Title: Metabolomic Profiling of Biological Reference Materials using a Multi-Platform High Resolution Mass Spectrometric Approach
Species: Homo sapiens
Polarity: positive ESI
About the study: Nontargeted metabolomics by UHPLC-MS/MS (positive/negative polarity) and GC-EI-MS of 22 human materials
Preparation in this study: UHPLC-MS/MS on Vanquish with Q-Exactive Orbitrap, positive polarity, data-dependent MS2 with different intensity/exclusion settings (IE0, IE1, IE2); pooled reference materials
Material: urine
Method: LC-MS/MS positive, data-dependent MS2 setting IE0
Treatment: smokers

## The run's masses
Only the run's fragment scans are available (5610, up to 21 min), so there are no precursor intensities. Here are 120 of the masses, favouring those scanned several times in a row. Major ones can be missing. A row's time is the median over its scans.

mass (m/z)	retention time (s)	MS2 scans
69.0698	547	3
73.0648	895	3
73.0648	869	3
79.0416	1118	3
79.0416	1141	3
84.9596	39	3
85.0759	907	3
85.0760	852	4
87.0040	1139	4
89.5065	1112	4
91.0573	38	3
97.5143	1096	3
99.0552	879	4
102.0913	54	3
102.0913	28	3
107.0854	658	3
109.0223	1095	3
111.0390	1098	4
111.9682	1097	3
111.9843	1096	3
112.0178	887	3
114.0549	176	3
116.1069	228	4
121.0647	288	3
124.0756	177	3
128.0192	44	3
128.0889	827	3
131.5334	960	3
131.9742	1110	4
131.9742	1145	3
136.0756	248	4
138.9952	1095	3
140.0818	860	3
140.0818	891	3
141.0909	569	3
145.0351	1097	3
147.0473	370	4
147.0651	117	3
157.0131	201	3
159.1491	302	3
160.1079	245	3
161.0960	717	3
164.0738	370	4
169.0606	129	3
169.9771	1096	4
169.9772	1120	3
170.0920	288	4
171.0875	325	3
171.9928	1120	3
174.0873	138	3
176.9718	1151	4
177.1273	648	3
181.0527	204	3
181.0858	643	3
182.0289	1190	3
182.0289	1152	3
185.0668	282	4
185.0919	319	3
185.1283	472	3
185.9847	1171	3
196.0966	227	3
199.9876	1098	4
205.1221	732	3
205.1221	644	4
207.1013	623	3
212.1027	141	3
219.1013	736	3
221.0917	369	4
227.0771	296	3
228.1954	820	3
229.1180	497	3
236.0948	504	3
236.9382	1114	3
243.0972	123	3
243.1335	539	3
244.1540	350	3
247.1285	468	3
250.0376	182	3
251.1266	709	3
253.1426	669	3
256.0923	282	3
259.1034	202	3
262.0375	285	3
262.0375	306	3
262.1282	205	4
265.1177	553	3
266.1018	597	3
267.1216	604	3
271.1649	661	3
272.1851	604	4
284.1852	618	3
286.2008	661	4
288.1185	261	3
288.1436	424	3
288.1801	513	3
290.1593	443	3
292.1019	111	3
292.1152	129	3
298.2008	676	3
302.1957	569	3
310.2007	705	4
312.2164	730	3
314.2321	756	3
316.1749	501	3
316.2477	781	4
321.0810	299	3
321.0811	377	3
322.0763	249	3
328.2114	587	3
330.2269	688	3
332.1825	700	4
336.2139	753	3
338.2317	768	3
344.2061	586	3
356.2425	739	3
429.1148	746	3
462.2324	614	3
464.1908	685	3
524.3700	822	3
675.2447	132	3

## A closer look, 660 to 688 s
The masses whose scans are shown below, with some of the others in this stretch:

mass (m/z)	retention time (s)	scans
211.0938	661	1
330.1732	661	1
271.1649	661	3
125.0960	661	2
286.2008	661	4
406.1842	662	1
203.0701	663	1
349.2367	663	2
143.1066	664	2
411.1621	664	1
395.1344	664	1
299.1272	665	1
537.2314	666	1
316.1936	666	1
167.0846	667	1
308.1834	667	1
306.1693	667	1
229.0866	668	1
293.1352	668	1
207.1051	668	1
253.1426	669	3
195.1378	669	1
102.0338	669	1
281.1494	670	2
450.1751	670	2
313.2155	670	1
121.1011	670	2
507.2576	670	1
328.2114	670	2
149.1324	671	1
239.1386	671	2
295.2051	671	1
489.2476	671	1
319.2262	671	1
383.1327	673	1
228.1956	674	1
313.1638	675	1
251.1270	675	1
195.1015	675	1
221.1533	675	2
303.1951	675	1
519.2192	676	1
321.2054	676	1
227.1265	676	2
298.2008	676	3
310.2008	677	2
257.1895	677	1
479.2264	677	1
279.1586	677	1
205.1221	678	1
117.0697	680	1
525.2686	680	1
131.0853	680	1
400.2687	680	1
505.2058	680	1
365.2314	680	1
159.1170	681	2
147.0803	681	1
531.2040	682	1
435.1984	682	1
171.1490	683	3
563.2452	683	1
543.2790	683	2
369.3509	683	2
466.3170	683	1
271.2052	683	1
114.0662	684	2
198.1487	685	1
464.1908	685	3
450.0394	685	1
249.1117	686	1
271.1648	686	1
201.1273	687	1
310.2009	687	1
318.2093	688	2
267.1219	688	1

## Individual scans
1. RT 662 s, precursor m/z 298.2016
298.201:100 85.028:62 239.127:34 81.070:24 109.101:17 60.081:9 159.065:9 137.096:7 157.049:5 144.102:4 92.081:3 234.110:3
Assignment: [M+H]+ of CAR 9:2, C16H27NO4 (rule-based lipid annotation).
Fragment ions:
  298.201: precursor
  239.127: C13H19O4+ (loss of C3H9N)
  159.065: C7H11O4+
  157.049: C7H9O4+
  144.102: C7H14NO2+
  137.096: C9H13O+
  109.101: C8H13+
  85.028: C4H5O2+
  81.070: C6H9+
  60.081: C3H10N+

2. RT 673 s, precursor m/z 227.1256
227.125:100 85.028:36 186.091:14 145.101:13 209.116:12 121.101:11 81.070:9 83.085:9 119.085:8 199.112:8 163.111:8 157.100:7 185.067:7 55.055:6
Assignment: Small ions: 163.111 C11H15O+, 83.085 C6H11+, 55.055 C4H7+.

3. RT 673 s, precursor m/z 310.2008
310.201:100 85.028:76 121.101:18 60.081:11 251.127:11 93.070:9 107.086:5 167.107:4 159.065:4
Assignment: acylcarnitine; CAR 10:3; C17H27NO4; [M+H]+.
Fragment ions:
  310.201: precursor
  251.127: C14H19O4+ (loss of C3H9N)
  167.107: C10H15O2+
  159.065: C7H11O4+
  121.101: C9H13+
  107.086: C8H11+
  93.070: C7H9+
  85.028: C4H5O2+
  60.081: C3H10N+

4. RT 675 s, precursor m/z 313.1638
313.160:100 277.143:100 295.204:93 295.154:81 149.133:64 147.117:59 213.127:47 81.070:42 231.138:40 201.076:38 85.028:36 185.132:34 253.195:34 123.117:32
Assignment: Losses from the precursor: H2O to 295.154, 2 H2O to 277.143. Small ions: 149.133 C11H17+, 147.117 C11H15+, 123.117 C9H15+, 85.028 C4H5O2+, 81.070 C6H9+.

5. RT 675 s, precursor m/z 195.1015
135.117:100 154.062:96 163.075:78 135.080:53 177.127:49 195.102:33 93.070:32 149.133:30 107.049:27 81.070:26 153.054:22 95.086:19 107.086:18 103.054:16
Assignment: The ion is C11H15O3+. (p = 1.00).
Fragment ions:
  195.102: precursor
  163.075: C10H11O2+ (loss of CH4O)
  154.062: C8H10O3+•
  153.054: C8H9O3+ (loss of C3H6)
  135.080: C9H11O+ (loss of C2H4O2)
  107.086: C8H11+ (loss of C3H4O3)
  107.049: C7H7O+ (loss of C4H8O2)
  103.054: C8H7+ (loss of C3H8O3)
  95.086: C7H11+
  93.070: C7H9+
  81.070: C6H9+

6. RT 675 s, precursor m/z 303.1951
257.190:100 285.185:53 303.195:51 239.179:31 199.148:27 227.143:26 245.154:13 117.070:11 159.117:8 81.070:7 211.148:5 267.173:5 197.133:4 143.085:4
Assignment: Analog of parthenolide (C=C1C(=O)OC2C1CCC(C)=CCCC1(C)OC21); mass difference +54.0470, +C4H6. Ion C19H27O3+, neutral C19H26O3. Treat the relationship as a lead only.
Fragment ions:
  303.195: precursor
  285.185: C19H25O2+ (loss of H2O)
  267.173: C19H23O+ (loss of 2 H2O)
  257.190: C18H25O+ (loss of CH2O2)
  245.154: C16H21O2+ (loss of C3H6O)
  239.179: C18H23+ (loss of CH2O2 + H2O)
  227.143: C16H19O+ (loss of C3H8O2)
  211.148: C16H19+ (loss of C3H8O3)
  199.148: C15H19+
  197.133: C15H17+
  159.117: C12H15+
  143.085: C11H11+
  117.070: C9H9+
  81.070: C6H9+

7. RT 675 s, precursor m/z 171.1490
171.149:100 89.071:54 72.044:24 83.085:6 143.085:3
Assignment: Likely formula C9H18N2O ([M+H]+, ion C9H19N2O+). (p = 0.89).
Ranked candidates for C9H18N2O [M+H]+:
  3-Cyclohexyl-1,1-dimethylurea, CN(C)C(=O)NC1CCCCC1, p=28%
  not listed, p=72%
Fragment ions:
  171.149: precursor
  89.071: C3H9N2O+ (loss of C6H10)
  83.085: C6H11+ (loss of C3H8N2O)
  72.044: C3H6NO+ (loss of C6H13N)

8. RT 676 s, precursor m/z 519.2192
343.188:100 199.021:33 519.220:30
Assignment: Likely formula C25H36O10 ([M+Na]+, ion C25H36NaO10+). (p = 0.92).
Fragment ions:
  519.220: precursor
  343.188: C19H28NaO4+
  199.021: C6H8NaO6+

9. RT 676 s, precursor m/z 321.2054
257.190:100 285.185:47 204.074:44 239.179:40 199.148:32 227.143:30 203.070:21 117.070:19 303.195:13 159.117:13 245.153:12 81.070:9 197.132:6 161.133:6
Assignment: Likely formula C19H28O4 ([M+H]+, ion C19H29O4+). (p = 0.90).
Fragment ions:
  303.195: C19H27O3+ (loss of H2O)
  285.185: C19H25O2+ (loss of 2 H2O)
  257.190: C18H25O+ (loss of CH2O2 + H2O)
  245.153: C16H21O2+ (loss of C3H8O2)
  239.179: C18H23+
  227.143: C16H19O+
  199.148: C15H19+
  161.133: C12H17+
  159.117: C12H15+
  117.070: C9H9+
  81.070: C6H9+

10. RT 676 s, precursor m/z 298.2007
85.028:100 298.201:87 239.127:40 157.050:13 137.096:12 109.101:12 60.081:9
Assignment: Fragments are those of a acylcarnitine. Mass fits CAR 9:2, C16H27NO4, as [M+H]+.
Fragment ions:
  298.201: precursor
  239.127: C13H19O4+ (loss of C3H9N)
  157.050: C7H9O4+
  137.096: C9H13O+
  109.101: C8H13+
  85.028: C4H5O2+
  60.081: C3H10N+

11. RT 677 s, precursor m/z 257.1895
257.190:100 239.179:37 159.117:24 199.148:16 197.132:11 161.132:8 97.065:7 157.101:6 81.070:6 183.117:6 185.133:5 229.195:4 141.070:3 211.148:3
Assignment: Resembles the [M+H-H2O]+ spectrum of Dehydroepiandrosterone (CC12CCC3C(CC=C4CC(O)CCC43C)C1CCC2=O, m/z 271.2056); the precursor differs by -CH2. That gives C18H25O+. Treat the relationship as a lead only.
Fragment ions:
  257.190: precursor
  239.179: C18H23+ (loss of H2O)
  229.195: C17H25+ (loss of CO)
  211.148: C16H19+ (loss of C2H6O)
  199.148: C15H19+ (loss of C3H6O)
  197.132: C15H17+ (loss of C3H8O)
  185.133: C14H17+ (loss of C4H8O)
  183.117: C14H15+ (loss of C4H10O)
  161.132: C12H17+ (loss of C6H8O)
  159.117: C12H15+ (loss of C6H10O)
  157.101: C12H13+
  141.070: C11H9+
  97.065: C6H9O+
  81.070: C6H9+

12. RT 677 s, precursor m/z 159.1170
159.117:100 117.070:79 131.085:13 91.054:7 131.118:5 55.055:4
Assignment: The ion is C12H15+. May be an in-source fragment. (p = 0.99).
Fragment ions:
  159.117: precursor
  131.085: C10H11+ (loss of C2H4)
  117.070: C9H9+ (loss of C3H6)
  91.054: C7H7+ (loss of C5H8)
  55.055: C4H7+

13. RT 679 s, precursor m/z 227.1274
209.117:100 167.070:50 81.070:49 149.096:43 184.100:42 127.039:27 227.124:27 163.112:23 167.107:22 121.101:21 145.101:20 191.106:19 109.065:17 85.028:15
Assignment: Likely formula C12H18O4 ([M+H]+, ion C12H19O4+). (p = 0.74).
Fragment ions:
  209.117: C12H17O3+ (loss of H2O)
  191.106: C12H15O2+ (loss of 2 H2O)
  167.107: C10H15O2+ (loss of C2H4O2)
  167.070: C9H11O3+ (loss of C3H8O)
  163.112: C11H15O+ (loss of CH2O2 + H2O)
  149.096: C10H13O+ (loss of C2H6O3)
  145.101: C11H13+
  127.039: C6H7O3+
  121.101: C9H13+
  109.065: C7H9O+
  85.028: C4H5O2+
  81.070: C6H9+

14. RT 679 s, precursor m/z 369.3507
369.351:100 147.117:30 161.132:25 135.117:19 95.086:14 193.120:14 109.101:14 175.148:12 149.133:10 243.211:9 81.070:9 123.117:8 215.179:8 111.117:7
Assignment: The ion is C27H45+. (p = 1.00). Class: Steroids and steroid derivatives.
Fragment ions:
  369.351: precursor
  243.211: C18H27+
  215.179: C16H23+
  175.148: C13H19+
  161.132: C12H17+
  149.133: C11H17+
  147.117: C11H15+
  135.117: C10H15+
  123.117: C9H15+
  111.117: C8H15+
  109.101: C8H13+
  95.086: C7H11+
  81.070: C6H9+

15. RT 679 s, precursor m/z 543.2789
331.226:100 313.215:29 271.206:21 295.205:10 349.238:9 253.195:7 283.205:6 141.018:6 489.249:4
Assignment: Likely formula C27H42O11 ([M+H]+, ion C27H43O11+). (p = 0.80).
Ranked candidates for C27H42O11 [M+H]+:
  Cortolone-3-glucuronide, CC12CC(OC3OC(C(=O)O)C(O)C(O)C3O)CCC1CCC1C2C(=O)CC2(C)C1CCC2(O)C(O)CO, p=49%
  CC12CCC(OC3OC(C(=O)O)C(O)C(O)C3O)CC1CCC1C2C(=O)CC2(C)C1CCC2(O)C(O)CO, p=12%
  not listed, p=39%
Fragment ions:
  489.249: C27H37O8+ (loss of 3 H2O)
  349.238: C21H33O4+
  331.226: C21H31O3+
  313.215: C21H29O2+
  295.205: C21H27O+
  283.205: C20H27O+
  271.206: C19H27O+
  253.195: C19H25+
  141.018: C6H5O4+

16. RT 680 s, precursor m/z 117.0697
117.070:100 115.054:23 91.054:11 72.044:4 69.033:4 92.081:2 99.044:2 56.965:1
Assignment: The ion is C9H9+. May be an in-source fragment.

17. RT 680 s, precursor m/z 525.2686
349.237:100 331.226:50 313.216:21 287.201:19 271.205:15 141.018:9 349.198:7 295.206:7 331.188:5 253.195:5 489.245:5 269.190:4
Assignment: Elutes with scan 15, and the two masses fit one molecule, C27H42O11, as [M+H]+ there and [M+H-H2O]+ here. So this ion is probably C27H41O10+.
Ranked candidates for C27H42O11 [M+H-H2O]+:
  Cortolone-3-glucuronide, CC12CC(OC3OC(C(=O)O)C(O)C(O)C3O)CCC1CCC1C2C(=O)CC2(C)C1CCC2(O)C(O)CO, p=10%
  not listed, p=90%
Fragment ions:
  349.237: C21H33O4+
  331.226: C21H31O3+
  313.216: C21H29O2+
  295.206: C21H27O+
  287.201: C19H27O2+
  271.205: C19H27O+
  269.190: C19H25O+
  253.195: C19H25+
  141.018: C6H5O4+

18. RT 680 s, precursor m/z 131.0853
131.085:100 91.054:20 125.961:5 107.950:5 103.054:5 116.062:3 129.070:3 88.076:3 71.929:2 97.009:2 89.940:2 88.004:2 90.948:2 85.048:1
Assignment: The ion is C10H11+. (p = 1.00).
Fragment ions:
  131.085: precursor
  116.062: C9H8+•
  103.054: C8H7+ (loss of C2H4)
  91.054: C7H7+ (loss of C3H4)

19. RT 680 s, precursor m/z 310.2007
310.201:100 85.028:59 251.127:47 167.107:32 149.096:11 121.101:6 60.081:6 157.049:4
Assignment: Lipid: CAR 10:3 (C17H27NO4, [M+H]+).
Fragment ions:
  310.201: precursor
  251.127: C14H19O4+ (loss of C3H9N)
  167.107: C10H15O2+
  157.049: C7H9O4+
  149.096: C10H13O+
  121.101: C9H13+
  85.028: C4H5O2+
  60.081: C3H10N+

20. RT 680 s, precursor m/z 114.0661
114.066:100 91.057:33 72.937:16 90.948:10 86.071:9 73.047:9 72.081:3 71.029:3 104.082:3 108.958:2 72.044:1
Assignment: Best ion formula, uncertain: C4H8N3O+. This spectrum alone may not be enough to confirm it.

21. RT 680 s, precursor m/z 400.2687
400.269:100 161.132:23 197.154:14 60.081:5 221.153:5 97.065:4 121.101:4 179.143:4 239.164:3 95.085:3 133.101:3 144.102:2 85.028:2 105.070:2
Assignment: The ion is C21H38NO6+. (p = 0.99).
Fragment ions:
  400.269: precursor
  239.164: C14H23O3+
  221.153: C14H21O2+
  197.154: C12H21O2+
  179.143: C12H19O+
  161.132: C12H17+
  144.102: C7H14NO2+
  133.101: C10H13+
  121.101: C9H13+
  105.070: C8H9+
  97.065: C6H9O+
  95.085: C7H11+
  85.028: C4H5O2+
  60.081: C3H10N+

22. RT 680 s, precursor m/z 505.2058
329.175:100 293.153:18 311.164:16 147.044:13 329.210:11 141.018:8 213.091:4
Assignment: Best ion formula, uncertain: C26H33O10+. (p = 0.86).
Fragment ions:
  329.210: C21H29O3+
  329.175: C20H25O4+
  311.164: C20H23O3+
  293.153: C20H21O2+
  213.091: C14H13O2+
  147.044: C9H7O2+
  141.018: C6H5O4+

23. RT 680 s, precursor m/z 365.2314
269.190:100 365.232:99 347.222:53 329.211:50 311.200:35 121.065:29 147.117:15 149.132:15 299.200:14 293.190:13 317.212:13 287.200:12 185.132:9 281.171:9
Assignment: The ion is C21H33O5+. (p = 1.00). Class: Steroids and steroid derivatives.
Fragment ions:
  365.232: precursor
  347.222: C21H31O4+ (loss of H2O)
  329.211: C21H29O3+ (loss of 2 H2O)
  311.200: C21H27O2+ (loss of 3 H2O)
  299.200: C20H27O2+
  293.190: C21H25O+
  287.200: C19H27O2+ (loss of C2H6O3)
  269.190: C19H25O+
  185.132: C14H17+
  149.132: C11H17+
  147.117: C11H15+
  121.065: C8H9O+

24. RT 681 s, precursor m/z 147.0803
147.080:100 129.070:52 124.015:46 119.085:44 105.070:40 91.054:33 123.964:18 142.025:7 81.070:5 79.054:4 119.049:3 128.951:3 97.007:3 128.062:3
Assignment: The ion is C10H11O+. (p = 1.00).
Fragment ions:
  147.080: precursor
  129.070: C10H9+ (loss of H2O)
  119.085: C9H11+ (loss of CO)
  119.049: C8H7O+ (loss of C2H4)
  105.070: C8H9+ (loss of C2H2O)
  91.054: C7H7+ (loss of C3H4O)
  81.070: C6H9+ (loss of C4H2O)
  79.054: C6H7+ (loss of C4H4O)

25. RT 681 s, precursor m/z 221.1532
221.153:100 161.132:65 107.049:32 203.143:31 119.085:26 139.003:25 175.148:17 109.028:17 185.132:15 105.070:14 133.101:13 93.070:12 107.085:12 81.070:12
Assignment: The ion is C14H21O2+. (p = 1.00).
Fragment ions:
  221.153: precursor
  203.143: C14H19O+ (loss of H2O)
  185.132: C14H17+ (loss of 2 H2O)
  175.148: C13H19+ (loss of CH2O2)
  161.132: C12H17+ (loss of C2H4O2)
  133.101: C10H13+ (loss of C4H8O2)
  119.085: C9H11+
  109.028: C6H5O2+
  107.085: C8H11+
  107.049: C7H7O+
  105.070: C8H9+
  93.070: C7H9+
  81.070: C6H9+

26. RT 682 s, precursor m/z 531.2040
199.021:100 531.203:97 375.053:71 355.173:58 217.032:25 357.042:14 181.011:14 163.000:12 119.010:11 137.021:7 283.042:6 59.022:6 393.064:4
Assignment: Likely formula C22H36O13 ([M+Na]+, ion C22H36NaO13+). (p = 0.99).
Fragment ions:
  531.203: precursor
  393.064: C12H18NaO13+
  375.053: C12H16NaO12+
  357.042: C12H14NaO11+
  355.173: C16H28NaO7+
  283.042: C10H12NaO8+
  217.032: C6H10NaO7+
  199.021: C6H8NaO6+
  181.011: C6H6NaO5+
  163.000: C6H4NaO4+
  137.021: C5H6NaO3+
  119.010: C5H4NaO2+

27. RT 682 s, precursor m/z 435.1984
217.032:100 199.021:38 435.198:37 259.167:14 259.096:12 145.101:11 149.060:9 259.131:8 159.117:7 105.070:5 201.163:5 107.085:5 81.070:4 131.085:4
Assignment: Likely formula C21H32O8 ([M+Na]+, ion C21H32NaO8+). (p = 0.97).
Fragment ions:
  435.198: precursor
  259.167: C15H24NaO2+
  259.131: C14H20NaO3+
  217.032: C6H10NaO7+
  201.163: C15H21+
  199.021: C6H8NaO6+
  159.117: C12H15+
  149.060: C9H9O2+
  145.101: C11H13+
  131.085: C10H11+
  107.085: C8H11+
  105.070: C8H9+
  81.070: C6H9+

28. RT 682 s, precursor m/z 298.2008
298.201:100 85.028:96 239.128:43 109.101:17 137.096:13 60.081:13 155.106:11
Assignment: [M+H]+ of CAR 9:2, C16H27NO4 (rule-based lipid annotation).
Fragment ions:
  298.201: precursor
  239.128: C13H19O4+ (loss of C3H9N)
  155.106: C9H15O2+
  137.096: C9H13O+
  109.101: C8H13+
  85.028: C4H5O2+
  60.081: C3H10N+

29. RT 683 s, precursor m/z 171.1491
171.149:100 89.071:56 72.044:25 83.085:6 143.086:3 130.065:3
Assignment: Likely formula C9H18N2O ([M+H]+, ion C9H19N2O+). (p = 0.92).
Ranked candidates for C9H18N2O [M+H]+:
  3-Cyclohexyl-1,1-dimethylurea, CN(C)C(=O)NC1CCCCC1, p=37%
  not listed, p=63%
Fragment ions:
  171.149: precursor
  89.071: C3H9N2O+ (loss of C6H10)
  83.085: C6H11+ (loss of C3H8N2O)
  72.044: C3H6NO+ (loss of C6H13N)

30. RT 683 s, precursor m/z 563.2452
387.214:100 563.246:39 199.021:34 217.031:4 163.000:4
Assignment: Likely formula C27H40O11 ([M+Na]+, ion C27H40NaO11+). (p = 0.97).
Ranked candidates for C27H40O11 [M+Na]+:
  Tetrahydroaldosterone-3-glucuronide, CC12CCC(OC3OC(C(=O)O)C(O)C(O)C3O)CC1CCC1C2C2CC3(C(O)O2)C(C(=O)CO)CCC13, p=16%
  CC12CCC(O)CC1CCC1C2C(=O)CC2(C)C1CCC2(O)C(=O)COC1OC(C(=O)O)C(O)C(O)C1O, p=12%
  not listed, p=72%
Fragment ions:
  563.246: precursor
  387.214: C21H32NaO5+
  217.031: C6H10NaO7+
  199.021: C6H8NaO6+
  163.000: C6H4NaO4+

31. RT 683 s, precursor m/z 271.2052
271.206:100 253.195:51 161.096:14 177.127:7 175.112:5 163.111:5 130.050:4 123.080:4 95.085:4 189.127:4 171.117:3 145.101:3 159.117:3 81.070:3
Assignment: The ion is C19H27O+. (p = 1.00). Class: Steroids and steroid derivatives.
Fragment ions:
  271.206: precursor
  253.195: C19H25+ (loss of H2O)
  189.127: C13H17O+ (loss of C6H10)
  177.127: C12H17O+ (loss of C7H10)
  175.112: C12H15O+ (loss of C7H12)
  171.117: C13H15+
  163.111: C11H15O+
  161.096: C11H13O+
  159.117: C12H15+
  145.101: C11H13+
  123.080: C8H11O+
  95.085: C7H11+
  81.070: C6H9+

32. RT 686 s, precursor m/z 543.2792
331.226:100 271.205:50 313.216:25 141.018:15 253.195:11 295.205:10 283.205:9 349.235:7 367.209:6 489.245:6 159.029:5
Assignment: Likely formula C27H42O11 ([M+H]+, ion C27H43O11+). (p = 0.81). Class: Steroids and steroid derivatives.
Ranked candidates for C27H42O11 [M+H]+:
  Cortolone-3-glucuronide, CC12CC(OC3OC(C(=O)O)C(O)C(O)C3O)CCC1CCC1C2C(=O)CC2(C)C1CCC2(O)C(O)CO, p=49%
  CC12CCC(OC3OC(C(=O)O)C(O)C(O)C3O)CC1CCC1C2C(=O)CC2(C)C1CCC2(O)C(O)CO, p=12%
  not listed, p=39%
Fragment ions:
  331.226: C21H31O3+
  313.216: C21H29O2+
  295.205: C21H27O+
  283.205: C20H27O+
  271.205: C19H27O+
  253.195: C19H25+
  159.029: C6H7O5+
  141.018: C6H5O4+

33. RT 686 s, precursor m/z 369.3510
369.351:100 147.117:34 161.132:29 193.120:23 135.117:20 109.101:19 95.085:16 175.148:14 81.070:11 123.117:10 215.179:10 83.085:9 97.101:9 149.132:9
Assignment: Tentatively Cholesterol, CC(C)CCCC(C)C1CCC2C3CC=C4CC(O)CCC4(C)C3CCC12C or a related isomer (C27H46O, [M+H-H2O]+). (p = 0.60). Class: Steroids and steroid derivatives.
Ranked candidates for C27H46O [M+H-H2O]+:
  Cholesterol, CC(C)CCCC(C)C1CCC2C3CC=C4CC(O)CCC4(C)C3CCC12C, p=30%
  not listed, p=70%
Fragment ions:
  369.351: precursor
  215.179: C16H23+
  175.148: C13H19+
  161.132: C12H17+
  149.132: C11H17+
  147.117: C11H15+
  135.117: C10H15+
  123.117: C9H15+
  109.101: C8H13+
  97.101: C7H13+
  95.085: C7H11+
  83.085: C6H11+
  81.070: C6H9+

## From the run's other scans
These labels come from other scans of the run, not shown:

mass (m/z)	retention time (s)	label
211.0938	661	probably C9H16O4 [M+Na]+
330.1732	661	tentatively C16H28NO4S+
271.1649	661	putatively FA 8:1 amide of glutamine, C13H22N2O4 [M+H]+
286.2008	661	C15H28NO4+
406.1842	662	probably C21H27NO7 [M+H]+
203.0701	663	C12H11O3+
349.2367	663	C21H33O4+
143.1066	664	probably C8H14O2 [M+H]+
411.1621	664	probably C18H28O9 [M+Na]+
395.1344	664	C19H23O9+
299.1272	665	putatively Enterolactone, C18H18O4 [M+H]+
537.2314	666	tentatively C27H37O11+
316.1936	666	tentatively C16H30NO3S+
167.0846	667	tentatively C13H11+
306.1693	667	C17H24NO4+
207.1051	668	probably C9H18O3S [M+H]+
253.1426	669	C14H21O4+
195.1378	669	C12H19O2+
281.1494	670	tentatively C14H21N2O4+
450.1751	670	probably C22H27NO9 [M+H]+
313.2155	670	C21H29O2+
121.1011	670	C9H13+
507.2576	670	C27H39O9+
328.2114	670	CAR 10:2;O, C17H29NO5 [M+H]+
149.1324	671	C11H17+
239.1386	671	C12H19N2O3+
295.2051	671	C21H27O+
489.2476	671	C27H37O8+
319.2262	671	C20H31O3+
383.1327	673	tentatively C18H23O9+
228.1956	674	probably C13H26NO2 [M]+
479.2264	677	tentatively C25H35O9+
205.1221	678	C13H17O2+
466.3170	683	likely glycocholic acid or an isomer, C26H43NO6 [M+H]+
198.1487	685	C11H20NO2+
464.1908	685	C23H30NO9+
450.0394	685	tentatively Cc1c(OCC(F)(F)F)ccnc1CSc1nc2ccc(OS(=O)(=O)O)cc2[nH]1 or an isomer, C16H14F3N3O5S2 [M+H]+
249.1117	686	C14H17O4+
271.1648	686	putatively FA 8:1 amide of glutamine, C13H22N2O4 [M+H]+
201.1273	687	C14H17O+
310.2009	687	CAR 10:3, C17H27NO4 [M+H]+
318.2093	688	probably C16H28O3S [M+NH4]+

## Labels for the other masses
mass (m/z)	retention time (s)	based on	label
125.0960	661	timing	probably [M+H-H2O]+ of the molecule that gives 143.1066 (C8H14O2)
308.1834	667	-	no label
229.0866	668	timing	probably [M+Na]+ of the molecule that gives 207.1051 (C9H18O3S)
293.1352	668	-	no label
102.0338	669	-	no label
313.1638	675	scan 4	no label
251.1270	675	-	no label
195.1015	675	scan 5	C11H15O3+
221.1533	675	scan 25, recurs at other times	C14H21O2+ (perhaps background, or a peak's tail)
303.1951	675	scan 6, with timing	probably [M+H-H2O]+ of the molecule that gives 321.2054 (C19H28O4)
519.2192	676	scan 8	probably C25H36O10 [M+Na]+
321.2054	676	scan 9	probably C19H28O4 [M+H]+
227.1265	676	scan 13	probably C12H18O4 [M+H]+
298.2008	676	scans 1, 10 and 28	CAR 9:2, C16H27NO4 [M+H]+
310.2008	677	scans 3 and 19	CAR 10:3, C17H27NO4 [M+H]+
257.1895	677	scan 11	C18H25O+
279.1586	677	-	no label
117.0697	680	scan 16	probably C9H9+
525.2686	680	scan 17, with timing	probably [M+H-H2O]+ of the molecule that gives 543.2790 (C27H42O11)
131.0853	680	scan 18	C10H11+
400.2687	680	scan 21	C21H38NO6+
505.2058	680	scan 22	tentatively C26H33O10+
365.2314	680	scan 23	C21H33O5+
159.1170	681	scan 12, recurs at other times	C12H15+ (perhaps background, or a peak's tail)
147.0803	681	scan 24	C10H11O+
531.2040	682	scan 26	probably C22H36O13 [M+Na]+
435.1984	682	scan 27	probably C21H32O8 [M+Na]+
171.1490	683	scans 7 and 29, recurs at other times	probably C9H18N2O [M+H]+ (perhaps background, or a peak's tail)
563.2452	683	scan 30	probably C27H40O11 [M+Na]+
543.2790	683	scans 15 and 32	probably C27H42O11 [M+H]+
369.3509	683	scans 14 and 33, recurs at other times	tentatively Cholesterol or an isomer, C27H46O [M+H-H2O]+ (perhaps background, or a peak's tail)
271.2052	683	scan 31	C19H27O+
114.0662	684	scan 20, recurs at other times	tentatively C4H8N3O+ (perhaps background, or a peak's tail)
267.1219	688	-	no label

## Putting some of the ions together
- At 664 s, 2 masses probably come from one molecule, C8H14O2: 143.1066 [M+H]+ and 125.0960 [M+H-H2O]+.
- At 668 s, 2 masses probably come from one molecule, C9H18O3S: 207.1051 [M+H]+ and 229.0866 [M+Na]+.
- At 676 s, 2 masses probably come from one molecule, C19H28O4: 321.2054 [M+H]+ and 303.1951 [M+H-H2O]+.
- At 683 s, 2 masses probably come from one molecule, C27H42O11: 543.2790 [M+H]+ and 525.2686 [M+H-H2O]+.